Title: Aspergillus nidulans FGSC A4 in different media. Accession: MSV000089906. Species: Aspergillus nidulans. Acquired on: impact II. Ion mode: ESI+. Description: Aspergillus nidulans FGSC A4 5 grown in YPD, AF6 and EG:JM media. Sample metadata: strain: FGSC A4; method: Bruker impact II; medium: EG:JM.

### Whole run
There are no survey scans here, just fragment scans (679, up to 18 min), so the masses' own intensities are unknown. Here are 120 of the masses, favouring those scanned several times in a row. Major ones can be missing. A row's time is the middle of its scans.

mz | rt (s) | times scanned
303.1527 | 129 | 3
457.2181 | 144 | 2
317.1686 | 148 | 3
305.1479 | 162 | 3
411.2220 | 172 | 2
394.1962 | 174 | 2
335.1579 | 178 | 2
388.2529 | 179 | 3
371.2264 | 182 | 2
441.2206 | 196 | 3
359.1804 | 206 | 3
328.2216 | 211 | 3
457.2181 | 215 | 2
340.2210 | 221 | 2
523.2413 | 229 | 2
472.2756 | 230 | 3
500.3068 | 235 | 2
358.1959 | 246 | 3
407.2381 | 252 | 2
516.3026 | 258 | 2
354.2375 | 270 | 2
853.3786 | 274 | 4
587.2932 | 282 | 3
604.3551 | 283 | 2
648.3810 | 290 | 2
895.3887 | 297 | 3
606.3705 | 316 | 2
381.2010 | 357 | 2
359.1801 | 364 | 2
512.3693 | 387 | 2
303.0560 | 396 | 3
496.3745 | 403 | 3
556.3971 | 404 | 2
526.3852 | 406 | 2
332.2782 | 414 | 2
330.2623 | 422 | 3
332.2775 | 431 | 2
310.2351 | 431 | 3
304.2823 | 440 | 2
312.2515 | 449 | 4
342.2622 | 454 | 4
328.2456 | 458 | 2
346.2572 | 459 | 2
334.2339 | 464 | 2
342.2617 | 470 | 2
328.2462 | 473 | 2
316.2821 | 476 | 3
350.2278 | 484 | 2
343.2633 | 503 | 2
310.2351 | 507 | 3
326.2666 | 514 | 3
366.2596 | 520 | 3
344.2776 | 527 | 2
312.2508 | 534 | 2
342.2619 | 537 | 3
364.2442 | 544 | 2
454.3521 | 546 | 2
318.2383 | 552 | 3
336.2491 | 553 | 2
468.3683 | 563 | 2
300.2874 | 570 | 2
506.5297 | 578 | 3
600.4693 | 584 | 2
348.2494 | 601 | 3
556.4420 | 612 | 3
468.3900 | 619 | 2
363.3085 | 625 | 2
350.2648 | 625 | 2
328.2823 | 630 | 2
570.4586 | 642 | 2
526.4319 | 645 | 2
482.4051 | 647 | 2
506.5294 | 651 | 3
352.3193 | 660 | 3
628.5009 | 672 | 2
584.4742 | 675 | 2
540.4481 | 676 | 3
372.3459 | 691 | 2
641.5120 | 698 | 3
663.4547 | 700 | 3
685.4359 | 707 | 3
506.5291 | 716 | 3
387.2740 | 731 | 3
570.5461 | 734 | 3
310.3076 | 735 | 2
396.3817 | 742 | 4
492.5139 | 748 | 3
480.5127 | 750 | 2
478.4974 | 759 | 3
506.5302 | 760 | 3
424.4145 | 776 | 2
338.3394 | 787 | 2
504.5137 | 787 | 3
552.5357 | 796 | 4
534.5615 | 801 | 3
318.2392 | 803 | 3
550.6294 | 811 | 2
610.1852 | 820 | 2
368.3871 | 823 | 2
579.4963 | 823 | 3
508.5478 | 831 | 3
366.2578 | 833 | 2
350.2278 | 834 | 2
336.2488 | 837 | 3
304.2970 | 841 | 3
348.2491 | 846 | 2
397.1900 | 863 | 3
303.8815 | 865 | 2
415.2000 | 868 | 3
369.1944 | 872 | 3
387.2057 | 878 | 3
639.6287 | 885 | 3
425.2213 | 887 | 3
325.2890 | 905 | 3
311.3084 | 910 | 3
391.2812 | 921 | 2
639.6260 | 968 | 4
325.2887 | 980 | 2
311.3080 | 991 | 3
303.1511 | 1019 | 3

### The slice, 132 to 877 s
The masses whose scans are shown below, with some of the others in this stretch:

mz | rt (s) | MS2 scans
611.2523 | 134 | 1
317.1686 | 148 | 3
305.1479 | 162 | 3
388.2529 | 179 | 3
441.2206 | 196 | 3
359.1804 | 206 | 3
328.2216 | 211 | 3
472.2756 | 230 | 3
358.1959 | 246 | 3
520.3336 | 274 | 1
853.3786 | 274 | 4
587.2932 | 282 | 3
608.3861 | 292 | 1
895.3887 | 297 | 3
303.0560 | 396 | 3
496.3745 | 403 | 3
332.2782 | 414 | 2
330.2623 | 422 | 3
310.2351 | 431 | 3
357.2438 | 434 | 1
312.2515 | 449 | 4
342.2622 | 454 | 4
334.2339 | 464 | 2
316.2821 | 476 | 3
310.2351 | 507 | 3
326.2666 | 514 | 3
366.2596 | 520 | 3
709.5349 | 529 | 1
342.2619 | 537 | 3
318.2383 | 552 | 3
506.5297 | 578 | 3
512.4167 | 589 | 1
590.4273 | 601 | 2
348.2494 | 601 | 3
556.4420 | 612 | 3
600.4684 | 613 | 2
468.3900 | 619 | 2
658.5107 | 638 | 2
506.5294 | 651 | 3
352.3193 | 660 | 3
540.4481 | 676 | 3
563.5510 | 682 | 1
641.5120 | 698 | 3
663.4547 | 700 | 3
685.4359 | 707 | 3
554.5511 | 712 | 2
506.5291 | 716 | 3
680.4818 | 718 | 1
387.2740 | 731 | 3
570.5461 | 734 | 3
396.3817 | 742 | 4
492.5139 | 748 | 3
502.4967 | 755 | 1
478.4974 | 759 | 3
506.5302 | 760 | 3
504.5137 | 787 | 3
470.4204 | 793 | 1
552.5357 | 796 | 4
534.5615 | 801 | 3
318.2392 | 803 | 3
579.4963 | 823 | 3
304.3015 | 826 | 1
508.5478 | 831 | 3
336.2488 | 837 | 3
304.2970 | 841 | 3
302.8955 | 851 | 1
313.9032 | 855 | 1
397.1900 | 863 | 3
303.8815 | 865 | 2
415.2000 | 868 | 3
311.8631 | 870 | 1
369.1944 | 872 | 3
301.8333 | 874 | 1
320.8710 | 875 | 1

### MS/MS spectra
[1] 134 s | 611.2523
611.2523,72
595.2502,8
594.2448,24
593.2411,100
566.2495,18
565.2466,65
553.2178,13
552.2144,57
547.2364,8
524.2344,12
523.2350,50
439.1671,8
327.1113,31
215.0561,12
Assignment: Best ion formula, uncertain: C34H35N4O7+.

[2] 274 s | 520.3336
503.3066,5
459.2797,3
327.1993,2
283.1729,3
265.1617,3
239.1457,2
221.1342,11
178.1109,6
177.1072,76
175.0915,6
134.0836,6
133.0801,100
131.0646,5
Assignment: The ion is C22H50NO12+. A better scan would help confirm this. Some main peaks are unassigned, so the spectrum may be mixed.

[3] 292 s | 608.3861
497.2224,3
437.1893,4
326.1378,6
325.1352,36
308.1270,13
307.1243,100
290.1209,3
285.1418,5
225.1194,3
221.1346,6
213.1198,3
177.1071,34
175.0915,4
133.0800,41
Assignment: The ion is C26H58NO14+. A better scan would help confirm this.

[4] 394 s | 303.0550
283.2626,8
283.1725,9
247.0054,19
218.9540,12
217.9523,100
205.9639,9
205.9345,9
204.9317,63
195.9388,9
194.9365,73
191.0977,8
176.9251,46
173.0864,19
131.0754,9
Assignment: Likely inorganic or metal-containing ion.

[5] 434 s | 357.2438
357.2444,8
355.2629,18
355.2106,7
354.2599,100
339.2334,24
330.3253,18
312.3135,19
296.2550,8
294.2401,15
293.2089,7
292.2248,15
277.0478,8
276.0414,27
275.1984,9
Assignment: Best ion formula, uncertain: C23H33O3+. This spectrum alone may not be enough to confirm it. Some main peaks are unassigned, so the spectrum may be mixed.

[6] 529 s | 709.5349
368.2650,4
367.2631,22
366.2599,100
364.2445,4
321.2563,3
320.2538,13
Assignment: Best ion formula, uncertain: C38H74N2NaO8+.

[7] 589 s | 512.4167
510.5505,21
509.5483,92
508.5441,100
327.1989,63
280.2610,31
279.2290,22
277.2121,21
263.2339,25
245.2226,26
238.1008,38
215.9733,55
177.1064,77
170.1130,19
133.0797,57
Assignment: Best ion formula, uncertain: C26H58NO8+. A better scan would help confirm this. Some main peaks are unassigned, so the spectrum may be mixed.

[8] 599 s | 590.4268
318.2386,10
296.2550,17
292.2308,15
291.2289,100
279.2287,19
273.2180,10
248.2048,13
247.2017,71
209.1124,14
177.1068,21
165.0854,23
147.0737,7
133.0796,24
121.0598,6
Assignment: The ion is C31H60NO9+. A better scan would help confirm this. Some main peaks are unassigned, so the spectrum may be mixed.

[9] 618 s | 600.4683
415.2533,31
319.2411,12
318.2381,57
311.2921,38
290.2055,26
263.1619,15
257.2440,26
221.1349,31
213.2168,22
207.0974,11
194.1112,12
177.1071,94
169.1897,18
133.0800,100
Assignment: Best ion formula, uncertain: C30H66NO10+. Some main peaks are unassigned, so the spectrum may be mixed.

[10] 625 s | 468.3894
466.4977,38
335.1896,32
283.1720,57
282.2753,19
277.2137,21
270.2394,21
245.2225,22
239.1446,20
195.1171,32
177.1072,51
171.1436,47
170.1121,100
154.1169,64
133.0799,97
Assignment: Best ion formula, uncertain: C24H54NO7+. A better scan would help confirm this. Some main peaks are unassigned, so the spectrum may be mixed.

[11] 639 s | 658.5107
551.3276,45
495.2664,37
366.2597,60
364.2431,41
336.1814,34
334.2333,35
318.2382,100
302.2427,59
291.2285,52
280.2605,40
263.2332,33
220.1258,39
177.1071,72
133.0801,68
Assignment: Best ion formula, uncertain: C33H72NO11+. This spectrum alone may not be enough to confirm it. Some main peaks are unassigned, so the spectrum may be mixed.

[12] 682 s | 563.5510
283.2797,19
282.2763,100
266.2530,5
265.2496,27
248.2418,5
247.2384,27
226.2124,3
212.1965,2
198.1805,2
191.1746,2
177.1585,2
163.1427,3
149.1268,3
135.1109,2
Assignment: The ion is C36H71N2O2+. Some main peaks are unassigned, so the spectrum may be mixed.

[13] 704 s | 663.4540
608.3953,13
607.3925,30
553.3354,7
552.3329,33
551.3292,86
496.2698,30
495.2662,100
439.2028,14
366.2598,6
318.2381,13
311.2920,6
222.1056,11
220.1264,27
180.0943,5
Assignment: [M+H]+ of C42H63O4P, probably Tris(2,4-di-tert-butylphenyl)phosphate, CC(C)(C)c1ccc(OP(=O)(Oc2ccc(C(C)(C)C)cc2C(C)(C)C)Oc2ccc(C(C)(C)C)cc2C(C)(C)C)c(C(C)(C)C)c1.
Ranked candidates for C42H63O4P [M+H]+:
  Tris(2,4-di-tert-butylphenyl)phosphate, CC(C)(C)c1ccc(OP(=O)(Oc2ccc(C(C)(C)C)cc2C(C)(C)C)Oc2ccc(C(C)(C)C)cc2C(C)(C)C)c(C(C)(C)C)c1 0.81
  none of these 0.19
Annotated peaks:
  439.2028: C26H32O4P+
  495.2662: C30H40O4P+
  551.3292: C34H48O4P+
  607.3925: C38H56O4P+ loss of C4H8

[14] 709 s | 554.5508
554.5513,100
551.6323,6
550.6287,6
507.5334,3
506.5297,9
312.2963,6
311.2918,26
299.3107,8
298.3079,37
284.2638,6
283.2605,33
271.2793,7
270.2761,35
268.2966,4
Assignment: The ion is C35H72NO3+.

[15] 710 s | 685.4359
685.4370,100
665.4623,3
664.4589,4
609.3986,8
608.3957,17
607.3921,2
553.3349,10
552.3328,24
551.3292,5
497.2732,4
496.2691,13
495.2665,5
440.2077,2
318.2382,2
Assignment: Ion C42H63NaO4P+, likely [M+Na]+ of C42H63O4P; structure open.
Annotated peaks:
  495.2665: C30H40O4P+
  551.3292: C34H48O4P+
  552.3328: C32H50NaO4P+•
  607.3921: C38H56O4P+ loss of C4H7Na
  608.3957: C36H58NaO4P+•
  685.4370: C42H63NaO4P+ (precursor)

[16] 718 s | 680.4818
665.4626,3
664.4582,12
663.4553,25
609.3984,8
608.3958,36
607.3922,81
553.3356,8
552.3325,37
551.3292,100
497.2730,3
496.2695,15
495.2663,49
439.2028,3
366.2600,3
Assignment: [M+NH4]+ of C42H63O4P, probably Tris(2,4-di-tert-butylphenyl)phosphate, CC(C)(C)c1ccc(OP(=O)(Oc2ccc(C(C)(C)C)cc2C(C)(C)C)Oc2ccc(C(C)(C)C)cc2C(C)(C)C)c(C(C)(C)C)c1.
Ranked candidates for C42H63O4P [M+NH4]+:
  Tris(2,4-di-tert-butylphenyl)phosphate, CC(C)(C)c1ccc(OP(=O)(Oc2ccc(C(C)(C)C)cc2C(C)(C)C)Oc2ccc(C(C)(C)C)cc2C(C)(C)C)c(C(C)(C)C)c1 0.80
  none of these 0.20
Annotated peaks:
  495.2663: C30H40O4P+
  551.3292: C34H48O4P+
  607.3922: C38H56O4P+ loss of C4H11N
  663.4553: C42H64O4P+ loss of NH3

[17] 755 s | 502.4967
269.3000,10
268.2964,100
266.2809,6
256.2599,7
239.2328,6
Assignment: Best ion formula, uncertain: C32H65NNaO+. This ion alone may not settle the call. Some main peaks are unassigned, so the spectrum may be mixed.

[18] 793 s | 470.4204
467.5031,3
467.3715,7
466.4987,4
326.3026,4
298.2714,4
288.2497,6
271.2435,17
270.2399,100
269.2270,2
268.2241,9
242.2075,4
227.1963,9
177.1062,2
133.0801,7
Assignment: The ion is C28H56NO4+. A better scan would help confirm this. Some main peaks are unassigned, so the spectrum may be mixed.

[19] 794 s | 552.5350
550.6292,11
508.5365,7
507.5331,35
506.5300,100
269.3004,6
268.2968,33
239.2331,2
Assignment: Ion C35H70NO3+, likely [M+H]+ of C35H69NO3; structure open.
Annotated peaks:
  506.5300: C34H68NO+ loss of CH2O2

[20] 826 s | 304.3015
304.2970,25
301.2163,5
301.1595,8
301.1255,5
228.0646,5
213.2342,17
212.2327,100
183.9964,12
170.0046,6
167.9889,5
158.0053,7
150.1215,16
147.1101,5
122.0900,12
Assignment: Best ion formula, uncertain: C21H38N+. A better scan would help confirm this. Some main peaks are unassigned, so the spectrum may be mixed.

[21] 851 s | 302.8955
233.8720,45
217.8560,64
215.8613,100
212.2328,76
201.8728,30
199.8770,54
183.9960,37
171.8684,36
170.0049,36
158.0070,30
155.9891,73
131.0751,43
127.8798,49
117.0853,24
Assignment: Likely inorganic or metal-containing ion.

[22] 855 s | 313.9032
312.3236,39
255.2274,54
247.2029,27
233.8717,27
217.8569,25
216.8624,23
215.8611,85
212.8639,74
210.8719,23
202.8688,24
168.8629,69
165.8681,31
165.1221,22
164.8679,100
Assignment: Likely inorganic or metal-containing ion.

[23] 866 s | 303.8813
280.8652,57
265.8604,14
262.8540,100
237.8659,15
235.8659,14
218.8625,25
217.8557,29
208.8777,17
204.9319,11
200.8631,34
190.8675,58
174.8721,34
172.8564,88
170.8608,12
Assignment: Likely inorganic or metal-containing ion.

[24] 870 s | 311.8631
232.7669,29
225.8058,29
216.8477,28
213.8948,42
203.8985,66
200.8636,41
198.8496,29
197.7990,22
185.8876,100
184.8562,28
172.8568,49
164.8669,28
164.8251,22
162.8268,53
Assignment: Likely inorganic or metal-containing ion.

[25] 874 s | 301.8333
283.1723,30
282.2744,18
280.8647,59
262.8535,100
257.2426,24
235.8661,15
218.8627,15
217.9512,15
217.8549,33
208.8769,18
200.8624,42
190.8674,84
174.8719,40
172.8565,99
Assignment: Likely inorganic or metal-containing ion.

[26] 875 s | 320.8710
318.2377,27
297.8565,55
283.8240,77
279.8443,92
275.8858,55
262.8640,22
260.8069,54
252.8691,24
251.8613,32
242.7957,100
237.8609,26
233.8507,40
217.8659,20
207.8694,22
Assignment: Likely inorganic or metal-containing ion.

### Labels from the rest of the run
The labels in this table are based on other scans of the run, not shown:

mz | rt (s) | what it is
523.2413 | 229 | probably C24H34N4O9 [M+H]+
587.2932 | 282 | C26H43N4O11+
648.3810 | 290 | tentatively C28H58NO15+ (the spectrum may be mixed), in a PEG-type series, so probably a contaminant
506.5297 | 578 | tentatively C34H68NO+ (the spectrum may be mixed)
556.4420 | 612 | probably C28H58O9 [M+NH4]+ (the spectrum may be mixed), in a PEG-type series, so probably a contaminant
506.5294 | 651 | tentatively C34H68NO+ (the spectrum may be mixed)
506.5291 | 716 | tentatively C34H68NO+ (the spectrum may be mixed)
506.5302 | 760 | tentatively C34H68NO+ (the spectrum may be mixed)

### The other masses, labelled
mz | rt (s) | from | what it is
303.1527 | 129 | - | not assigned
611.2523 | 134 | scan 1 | tentatively C34H35N4O7+
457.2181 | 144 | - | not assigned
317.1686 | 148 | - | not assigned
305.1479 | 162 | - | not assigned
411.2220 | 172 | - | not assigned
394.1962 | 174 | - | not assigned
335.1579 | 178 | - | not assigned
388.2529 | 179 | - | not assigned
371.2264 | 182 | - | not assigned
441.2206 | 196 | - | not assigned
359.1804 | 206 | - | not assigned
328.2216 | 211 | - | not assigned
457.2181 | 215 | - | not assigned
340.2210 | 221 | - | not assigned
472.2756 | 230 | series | probably a PEG-type polymer or detergent, one of a series 44.026 Da apart in neutral mass
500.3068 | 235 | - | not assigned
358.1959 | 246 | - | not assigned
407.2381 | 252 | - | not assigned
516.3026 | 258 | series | probably a PEG-type polymer or detergent, one of a series 44.026 Da apart in neutral mass
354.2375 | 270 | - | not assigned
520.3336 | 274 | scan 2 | probably C22H50NO12+ (the spectrum may be mixed)
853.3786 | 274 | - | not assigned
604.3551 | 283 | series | probably a PEG-type polymer or detergent, one of a series 44.026 Da apart in neutral mass
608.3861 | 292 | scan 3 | probably C26H58NO14+
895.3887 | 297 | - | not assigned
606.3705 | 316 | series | probably a PEG-type polymer or detergent, one of a series 44.026 Da apart in neutral mass
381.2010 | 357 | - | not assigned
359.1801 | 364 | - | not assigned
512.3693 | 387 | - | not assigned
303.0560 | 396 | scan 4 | probably an inorganic or metal-containing ion
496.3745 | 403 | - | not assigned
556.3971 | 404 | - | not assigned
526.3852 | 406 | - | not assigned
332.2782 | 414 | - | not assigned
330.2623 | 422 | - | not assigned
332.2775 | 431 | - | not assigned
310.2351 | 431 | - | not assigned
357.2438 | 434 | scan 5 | tentatively C23H33O3+ (the spectrum may be mixed)
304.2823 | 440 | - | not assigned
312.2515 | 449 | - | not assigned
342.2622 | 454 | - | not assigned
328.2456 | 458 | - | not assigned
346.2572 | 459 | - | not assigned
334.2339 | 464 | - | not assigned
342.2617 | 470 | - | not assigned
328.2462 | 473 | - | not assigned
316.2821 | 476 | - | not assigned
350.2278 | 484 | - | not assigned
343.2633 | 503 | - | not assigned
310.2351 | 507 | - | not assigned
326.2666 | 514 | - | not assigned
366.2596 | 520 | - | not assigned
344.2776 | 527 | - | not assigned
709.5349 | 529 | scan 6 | tentatively C38H74N2NaO8+
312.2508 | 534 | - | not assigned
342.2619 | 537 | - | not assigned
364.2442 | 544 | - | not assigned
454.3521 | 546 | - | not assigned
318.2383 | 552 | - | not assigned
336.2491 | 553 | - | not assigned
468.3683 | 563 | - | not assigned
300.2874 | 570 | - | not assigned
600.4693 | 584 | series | probably a PEG-type polymer or detergent, one of a series 44.026 Da apart in neutral mass
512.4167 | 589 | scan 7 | tentatively C26H58NO8+ (the spectrum may be mixed), in a PEG-type series, so probably a contaminant
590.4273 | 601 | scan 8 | probably C31H60NO9+ (the spectrum may be mixed), in a PEG-type series, so probably a contaminant
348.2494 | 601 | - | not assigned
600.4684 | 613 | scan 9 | tentatively C30H66NO10+ (the spectrum may be mixed), in a PEG-type series, so probably a contaminant
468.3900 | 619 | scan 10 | tentatively C24H54NO7+ (the spectrum may be mixed), in a PEG-type series, so probably a contaminant
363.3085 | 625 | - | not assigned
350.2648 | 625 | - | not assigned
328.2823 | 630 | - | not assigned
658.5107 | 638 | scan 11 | tentatively C33H72NO11+ (the spectrum may be mixed), in a PEG-type series, so probably a contaminant
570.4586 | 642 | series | probably a PEG-type polymer or detergent, one of a series 44.026 Da apart in neutral mass
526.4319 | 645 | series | probably a PEG-type polymer or detergent, one of a series 44.026 Da apart in neutral mass
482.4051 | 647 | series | probably a PEG-type polymer or detergent, one of a series 44.026 Da apart in neutral mass
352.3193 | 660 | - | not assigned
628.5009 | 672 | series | probably a PEG-type polymer or detergent, one of a series 44.026 Da apart in neutral mass
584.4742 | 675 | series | probably a PEG-type polymer or detergent, one of a series 44.026 Da apart in neutral mass
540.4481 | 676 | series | probably a PEG-type polymer or detergent, one of a series 44.026 Da apart in neutral mass
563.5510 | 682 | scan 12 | probably C36H71N2O2+ (the spectrum may be mixed)
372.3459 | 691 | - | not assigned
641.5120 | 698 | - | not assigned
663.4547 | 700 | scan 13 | likely Tris(2,4-di-tert-butylphenyl)phosphate, C42H63O4P [M+H]+, usually a lab contaminant
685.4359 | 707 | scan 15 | probably C42H63O4P [M+Na]+
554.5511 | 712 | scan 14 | probably C35H72NO3+
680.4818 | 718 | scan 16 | likely Tris(2,4-di-tert-butylphenyl)phosphate, C42H63O4P [M+NH4]+, usually a lab contaminant
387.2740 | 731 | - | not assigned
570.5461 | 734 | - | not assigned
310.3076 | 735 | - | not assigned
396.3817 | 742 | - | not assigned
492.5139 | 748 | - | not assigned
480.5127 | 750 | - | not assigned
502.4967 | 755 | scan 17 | tentatively C32H65NNaO+ (the spectrum may be mixed)
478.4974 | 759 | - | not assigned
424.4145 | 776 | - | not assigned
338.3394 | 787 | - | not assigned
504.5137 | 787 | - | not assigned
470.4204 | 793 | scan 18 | probably C28H56NO4+ (the spectrum may be mixed)
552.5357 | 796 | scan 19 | probably C35H69NO3 [M+H]+
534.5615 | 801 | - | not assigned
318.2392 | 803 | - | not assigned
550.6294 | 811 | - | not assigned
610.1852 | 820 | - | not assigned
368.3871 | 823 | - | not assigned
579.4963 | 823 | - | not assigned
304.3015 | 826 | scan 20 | tentatively C21H38N+ (the spectrum may be mixed)
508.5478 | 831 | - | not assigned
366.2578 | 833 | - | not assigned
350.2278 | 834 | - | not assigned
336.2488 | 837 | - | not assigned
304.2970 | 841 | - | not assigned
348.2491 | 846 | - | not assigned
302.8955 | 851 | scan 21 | probably an inorganic or metal-containing ion
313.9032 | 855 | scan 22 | probably an inorganic or metal-containing ion
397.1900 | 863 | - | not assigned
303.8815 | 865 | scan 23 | probably an inorganic or metal-containing ion
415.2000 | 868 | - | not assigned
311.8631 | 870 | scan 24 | probably an inorganic or metal-containing ion
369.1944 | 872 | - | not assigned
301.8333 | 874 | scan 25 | probably an inorganic or metal-containing ion
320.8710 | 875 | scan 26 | probably an inorganic or metal-containing ion
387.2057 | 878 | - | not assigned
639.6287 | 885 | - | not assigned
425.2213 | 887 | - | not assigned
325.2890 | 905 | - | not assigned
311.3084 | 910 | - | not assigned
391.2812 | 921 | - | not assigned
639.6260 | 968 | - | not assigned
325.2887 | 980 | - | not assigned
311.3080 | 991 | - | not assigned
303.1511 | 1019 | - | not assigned